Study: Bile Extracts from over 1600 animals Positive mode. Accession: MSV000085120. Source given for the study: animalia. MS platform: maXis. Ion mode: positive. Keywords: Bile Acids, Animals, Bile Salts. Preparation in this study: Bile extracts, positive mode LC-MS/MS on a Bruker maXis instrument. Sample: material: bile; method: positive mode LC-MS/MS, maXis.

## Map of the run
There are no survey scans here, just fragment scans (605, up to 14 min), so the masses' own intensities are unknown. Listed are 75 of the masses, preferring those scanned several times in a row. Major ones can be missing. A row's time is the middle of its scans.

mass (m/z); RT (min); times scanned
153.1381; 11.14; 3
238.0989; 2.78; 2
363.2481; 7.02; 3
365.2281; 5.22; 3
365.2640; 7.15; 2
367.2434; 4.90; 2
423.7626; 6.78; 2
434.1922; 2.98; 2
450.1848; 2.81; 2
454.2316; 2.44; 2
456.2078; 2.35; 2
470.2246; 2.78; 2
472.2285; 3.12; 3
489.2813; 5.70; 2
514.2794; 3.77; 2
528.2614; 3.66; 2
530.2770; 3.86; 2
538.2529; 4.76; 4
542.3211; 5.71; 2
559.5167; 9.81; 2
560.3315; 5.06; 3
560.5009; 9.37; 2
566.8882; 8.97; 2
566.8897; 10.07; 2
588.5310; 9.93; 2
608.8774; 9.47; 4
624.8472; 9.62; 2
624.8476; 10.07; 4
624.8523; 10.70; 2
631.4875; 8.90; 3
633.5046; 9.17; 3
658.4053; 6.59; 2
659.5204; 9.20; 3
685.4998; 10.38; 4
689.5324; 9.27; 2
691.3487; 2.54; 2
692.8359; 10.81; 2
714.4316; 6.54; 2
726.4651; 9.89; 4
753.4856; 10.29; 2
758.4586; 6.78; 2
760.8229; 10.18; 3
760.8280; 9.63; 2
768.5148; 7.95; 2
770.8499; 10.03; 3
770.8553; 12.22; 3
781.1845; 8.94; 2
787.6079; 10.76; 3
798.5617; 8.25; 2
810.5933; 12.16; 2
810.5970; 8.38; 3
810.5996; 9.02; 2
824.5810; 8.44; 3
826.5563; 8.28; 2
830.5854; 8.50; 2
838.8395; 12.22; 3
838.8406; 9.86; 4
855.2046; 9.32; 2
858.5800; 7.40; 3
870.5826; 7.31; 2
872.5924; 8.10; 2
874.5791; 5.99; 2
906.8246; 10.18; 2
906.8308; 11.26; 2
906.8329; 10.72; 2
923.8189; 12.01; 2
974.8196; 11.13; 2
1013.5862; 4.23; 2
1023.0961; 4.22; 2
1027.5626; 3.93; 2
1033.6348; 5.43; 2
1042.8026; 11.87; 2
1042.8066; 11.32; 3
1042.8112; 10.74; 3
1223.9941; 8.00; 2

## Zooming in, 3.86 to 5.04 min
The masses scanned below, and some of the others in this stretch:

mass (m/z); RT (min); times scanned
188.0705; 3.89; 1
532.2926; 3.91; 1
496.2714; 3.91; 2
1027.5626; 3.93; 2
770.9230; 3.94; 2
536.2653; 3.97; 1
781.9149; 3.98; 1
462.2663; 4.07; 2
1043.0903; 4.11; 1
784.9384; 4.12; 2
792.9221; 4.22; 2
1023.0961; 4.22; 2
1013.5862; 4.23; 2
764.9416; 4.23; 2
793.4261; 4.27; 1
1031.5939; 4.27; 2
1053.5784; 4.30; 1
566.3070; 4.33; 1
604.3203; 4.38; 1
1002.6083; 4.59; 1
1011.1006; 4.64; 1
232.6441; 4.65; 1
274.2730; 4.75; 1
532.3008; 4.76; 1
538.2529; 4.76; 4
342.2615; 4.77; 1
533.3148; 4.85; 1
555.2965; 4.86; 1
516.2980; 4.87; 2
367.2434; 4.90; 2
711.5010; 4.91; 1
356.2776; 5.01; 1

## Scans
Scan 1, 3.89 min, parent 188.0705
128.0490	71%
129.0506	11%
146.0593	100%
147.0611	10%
Fragment formulas: 146.0593 C9H8NO+, 128.0490 C9H6N+. Composition C11H10NO2+; not identified further. Confidence 1.00.

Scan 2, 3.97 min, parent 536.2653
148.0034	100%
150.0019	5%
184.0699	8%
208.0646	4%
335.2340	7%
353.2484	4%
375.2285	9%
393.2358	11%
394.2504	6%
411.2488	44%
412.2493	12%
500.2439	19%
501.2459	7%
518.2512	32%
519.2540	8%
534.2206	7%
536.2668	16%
Assigned product ions: 518.2512 C26H41NNaO6S+, 208.0646 C7H14NO4S+. Composition C26H43NNaO7S+; not identified further. Confidence 0.99. Likely class: Steroids and steroid derivatives.

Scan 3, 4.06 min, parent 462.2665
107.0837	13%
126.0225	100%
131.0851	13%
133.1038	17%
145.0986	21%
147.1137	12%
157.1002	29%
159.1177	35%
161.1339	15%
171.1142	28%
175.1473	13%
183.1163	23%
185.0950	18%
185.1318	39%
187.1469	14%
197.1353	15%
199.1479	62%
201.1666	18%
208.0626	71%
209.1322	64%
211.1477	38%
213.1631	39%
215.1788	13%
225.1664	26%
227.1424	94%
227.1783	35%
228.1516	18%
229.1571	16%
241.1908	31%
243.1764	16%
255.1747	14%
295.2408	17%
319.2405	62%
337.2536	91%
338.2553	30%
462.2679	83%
Assigned product ions: 227.1424 C16H19O+, 209.1322 C16H17+, 208.0626 C7H14NO4S+, 126.0225 C2H8NO3S+. Ion formula probably C26H40NO4S+. Confidence 0.64.

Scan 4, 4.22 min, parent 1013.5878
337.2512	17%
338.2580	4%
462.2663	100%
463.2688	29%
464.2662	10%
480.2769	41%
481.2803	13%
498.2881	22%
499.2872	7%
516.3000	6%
Ion formula probably C52H89N2O13S2+. Another ion of the same compound would help confirm this. Confidence 0.53.

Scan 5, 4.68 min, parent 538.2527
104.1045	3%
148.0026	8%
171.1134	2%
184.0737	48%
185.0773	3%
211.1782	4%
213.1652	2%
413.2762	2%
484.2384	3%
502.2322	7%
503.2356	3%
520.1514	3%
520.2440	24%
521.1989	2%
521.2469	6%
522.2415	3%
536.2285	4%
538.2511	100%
Neutral losses: H2O to 520.2440, 2 H2O to 502.2322. No confident formula. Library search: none.

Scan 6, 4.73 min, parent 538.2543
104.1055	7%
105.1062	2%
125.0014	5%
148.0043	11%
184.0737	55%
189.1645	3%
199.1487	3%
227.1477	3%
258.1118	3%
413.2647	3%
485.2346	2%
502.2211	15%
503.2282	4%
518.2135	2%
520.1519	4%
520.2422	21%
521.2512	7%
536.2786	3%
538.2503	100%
Neutral losses: H2O to 520.2422. By mass alone: 104.1055 C5H14NO+. Formula candidates: C27H35F3N3O5+ 0.11. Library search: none.

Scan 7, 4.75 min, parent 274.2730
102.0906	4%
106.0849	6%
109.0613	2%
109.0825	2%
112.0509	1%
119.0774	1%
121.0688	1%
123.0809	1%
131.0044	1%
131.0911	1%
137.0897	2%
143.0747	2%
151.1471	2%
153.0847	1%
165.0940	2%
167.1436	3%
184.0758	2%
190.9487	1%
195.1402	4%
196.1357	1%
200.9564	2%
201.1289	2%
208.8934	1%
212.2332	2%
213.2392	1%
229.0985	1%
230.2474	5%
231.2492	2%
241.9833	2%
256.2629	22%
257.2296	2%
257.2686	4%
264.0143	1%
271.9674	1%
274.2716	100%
Neutral losses: H2O to 256.2629. Peaks explained: 256.2629 C16H34NO+, 230.2474 C14H32NO+, 106.0849 C4H12NO2+, 102.0906 C5H12NO+. Ion C16H36NO2+, likely [M+H]+ of C16H35NO2; structure open. Confidence 0.76.
Candidates, with the chance of each: Palmitic acid, CCCCCCCCCCCCCCCC(=O)O as [M+NH4]+, p=11%; Lauryldiethanolamine, CCCCCCCCCCCCN(CCO)CCO as [M+H]+, p=5%; other, p=84%

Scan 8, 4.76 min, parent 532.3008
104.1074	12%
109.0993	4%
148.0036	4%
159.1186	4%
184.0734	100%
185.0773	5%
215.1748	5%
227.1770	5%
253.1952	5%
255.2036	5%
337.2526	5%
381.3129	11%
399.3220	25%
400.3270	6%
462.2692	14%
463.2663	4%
Fragments: 253.1952 C19H25+, 227.1770 C17H23+, 104.1074 C5H14NO+. Ion formula probably C26H47NO8P+. Confidence 0.76.

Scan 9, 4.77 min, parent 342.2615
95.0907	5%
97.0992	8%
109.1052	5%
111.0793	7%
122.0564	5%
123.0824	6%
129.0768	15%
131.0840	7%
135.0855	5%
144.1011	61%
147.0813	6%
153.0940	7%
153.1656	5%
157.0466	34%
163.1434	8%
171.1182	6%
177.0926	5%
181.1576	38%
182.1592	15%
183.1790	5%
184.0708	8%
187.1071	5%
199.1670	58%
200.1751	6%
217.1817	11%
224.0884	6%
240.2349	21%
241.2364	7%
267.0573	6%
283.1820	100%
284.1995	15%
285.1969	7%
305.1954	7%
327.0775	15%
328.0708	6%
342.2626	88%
Ion formula probably C17H37NNaO4+. Another ion of the same compound would help confirm this. Confidence 0.82.

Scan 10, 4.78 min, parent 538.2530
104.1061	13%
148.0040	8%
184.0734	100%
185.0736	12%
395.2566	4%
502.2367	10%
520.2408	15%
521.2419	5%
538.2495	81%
Neutral losses: H2O to 520.2408. By mass alone: 104.1061 C5H14NO+. No confident formula. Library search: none.

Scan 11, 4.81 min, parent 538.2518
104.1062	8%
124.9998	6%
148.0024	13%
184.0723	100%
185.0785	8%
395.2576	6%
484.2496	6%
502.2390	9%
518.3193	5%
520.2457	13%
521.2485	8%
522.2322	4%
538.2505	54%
Neutral losses: H2O to 520.2457. By mass alone: 104.1062 C5H14NO+. No confident formula. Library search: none.

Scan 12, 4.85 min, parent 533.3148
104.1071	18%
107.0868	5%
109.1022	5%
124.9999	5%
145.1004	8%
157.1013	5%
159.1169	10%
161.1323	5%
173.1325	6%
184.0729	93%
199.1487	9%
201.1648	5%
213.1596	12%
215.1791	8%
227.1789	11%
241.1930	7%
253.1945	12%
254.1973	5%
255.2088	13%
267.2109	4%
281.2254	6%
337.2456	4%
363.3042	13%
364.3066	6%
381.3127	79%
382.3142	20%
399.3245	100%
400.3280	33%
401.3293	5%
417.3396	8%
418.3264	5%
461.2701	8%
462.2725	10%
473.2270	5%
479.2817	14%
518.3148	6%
Neutral losses: 3 H2O to 479.2817. By mass alone: 109.1022 C8H13+, 107.0868 C8H11+, 104.1071 C5H14NO+. Commonly read as 104.1071 (choline), though other structures fit. No confident formula. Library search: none.

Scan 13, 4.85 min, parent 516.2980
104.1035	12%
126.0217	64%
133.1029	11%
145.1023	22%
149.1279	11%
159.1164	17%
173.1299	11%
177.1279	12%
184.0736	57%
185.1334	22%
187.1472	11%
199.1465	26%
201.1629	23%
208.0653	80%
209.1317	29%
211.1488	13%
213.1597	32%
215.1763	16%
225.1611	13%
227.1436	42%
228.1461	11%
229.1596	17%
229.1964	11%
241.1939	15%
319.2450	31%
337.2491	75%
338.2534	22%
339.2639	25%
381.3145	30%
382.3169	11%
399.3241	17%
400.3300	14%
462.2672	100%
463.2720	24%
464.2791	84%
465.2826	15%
Fragments: 462.2672 C26H40NO4S+, 208.0653 C7H14NO4S+. Formula C26H45NO7S, ion [M+H]+. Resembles Taurocholic acid (CC(CCC(=O)NCCS(=O)(=O)O)C1CCC2C3C(O)CC4CC(O)CCC4(C)C3CC(O)C12C) but not peak for peak; possibly an isomer. The isomer CC(CCC(=O)NCCS(=O)(=O)O)C1C(O)CC2C3C(O)CC4CC(O)CCC4(C)C3CCC21C fits about as well. Belongs to Steroids and steroid derivatives.

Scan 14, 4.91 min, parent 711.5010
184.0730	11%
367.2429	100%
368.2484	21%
Formula candidates: C40H71O10+ 0.25. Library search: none.

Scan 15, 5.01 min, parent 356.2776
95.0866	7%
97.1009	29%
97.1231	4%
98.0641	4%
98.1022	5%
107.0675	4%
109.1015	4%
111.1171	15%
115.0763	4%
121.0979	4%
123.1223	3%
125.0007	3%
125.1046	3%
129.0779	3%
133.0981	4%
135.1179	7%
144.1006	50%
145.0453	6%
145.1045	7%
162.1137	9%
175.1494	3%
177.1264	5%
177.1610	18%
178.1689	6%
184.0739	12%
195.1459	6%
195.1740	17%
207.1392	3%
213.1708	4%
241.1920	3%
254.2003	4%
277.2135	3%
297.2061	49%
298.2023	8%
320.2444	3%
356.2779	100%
Neutral losses: C3H9N to 297.2061. Fragments: 297.2061 C17H29O4+, 195.1740 C13H23O+, 144.1006 C7H14NO2+, 97.1009 C7H13+. A weak lead: CAR 13:1, C20H37NO4, [M+H]+. Confidence 0.59.

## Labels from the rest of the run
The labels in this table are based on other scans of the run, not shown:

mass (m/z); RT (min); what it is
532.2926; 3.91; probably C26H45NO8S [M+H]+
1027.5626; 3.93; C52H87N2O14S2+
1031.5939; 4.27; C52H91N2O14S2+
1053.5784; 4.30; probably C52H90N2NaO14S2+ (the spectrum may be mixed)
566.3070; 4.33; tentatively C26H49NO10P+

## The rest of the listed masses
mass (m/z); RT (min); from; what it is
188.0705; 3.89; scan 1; C11H10NO2+
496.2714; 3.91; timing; probably [M+H-2H2O]+ of the molecule that gives 532.2926 (C26H45NO8S)
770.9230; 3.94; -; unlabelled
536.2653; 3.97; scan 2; C26H43NNaO7S+
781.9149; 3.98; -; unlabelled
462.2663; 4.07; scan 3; tentatively C26H40NO4S+
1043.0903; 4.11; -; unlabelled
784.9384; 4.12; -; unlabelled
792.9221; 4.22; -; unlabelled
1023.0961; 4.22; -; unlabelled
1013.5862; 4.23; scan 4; tentatively C52H89N2O13S2+
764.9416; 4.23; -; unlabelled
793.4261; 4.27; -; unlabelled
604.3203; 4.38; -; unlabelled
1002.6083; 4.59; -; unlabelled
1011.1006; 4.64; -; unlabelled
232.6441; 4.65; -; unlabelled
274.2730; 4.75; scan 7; probably C16H35NO2 [M+H]+
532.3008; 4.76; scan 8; tentatively C26H47NO8P+
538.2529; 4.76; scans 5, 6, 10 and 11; unlabelled
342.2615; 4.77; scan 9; tentatively C17H37NNaO4+
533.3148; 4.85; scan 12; unlabelled
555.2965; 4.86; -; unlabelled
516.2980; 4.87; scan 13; tentatively Taurocholic acid or an isomer, C26H45NO7S [M+H]+
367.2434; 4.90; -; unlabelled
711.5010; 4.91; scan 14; unlabelled
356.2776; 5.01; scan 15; tentatively CAR 13:1, C20H37NO4 [M+H]+

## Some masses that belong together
- At 3.91 min, 2 masses probably come from one molecule, C26H45NO8S: 532.2926 [M+H]+ and 496.2714 [M+H-2H2O]+.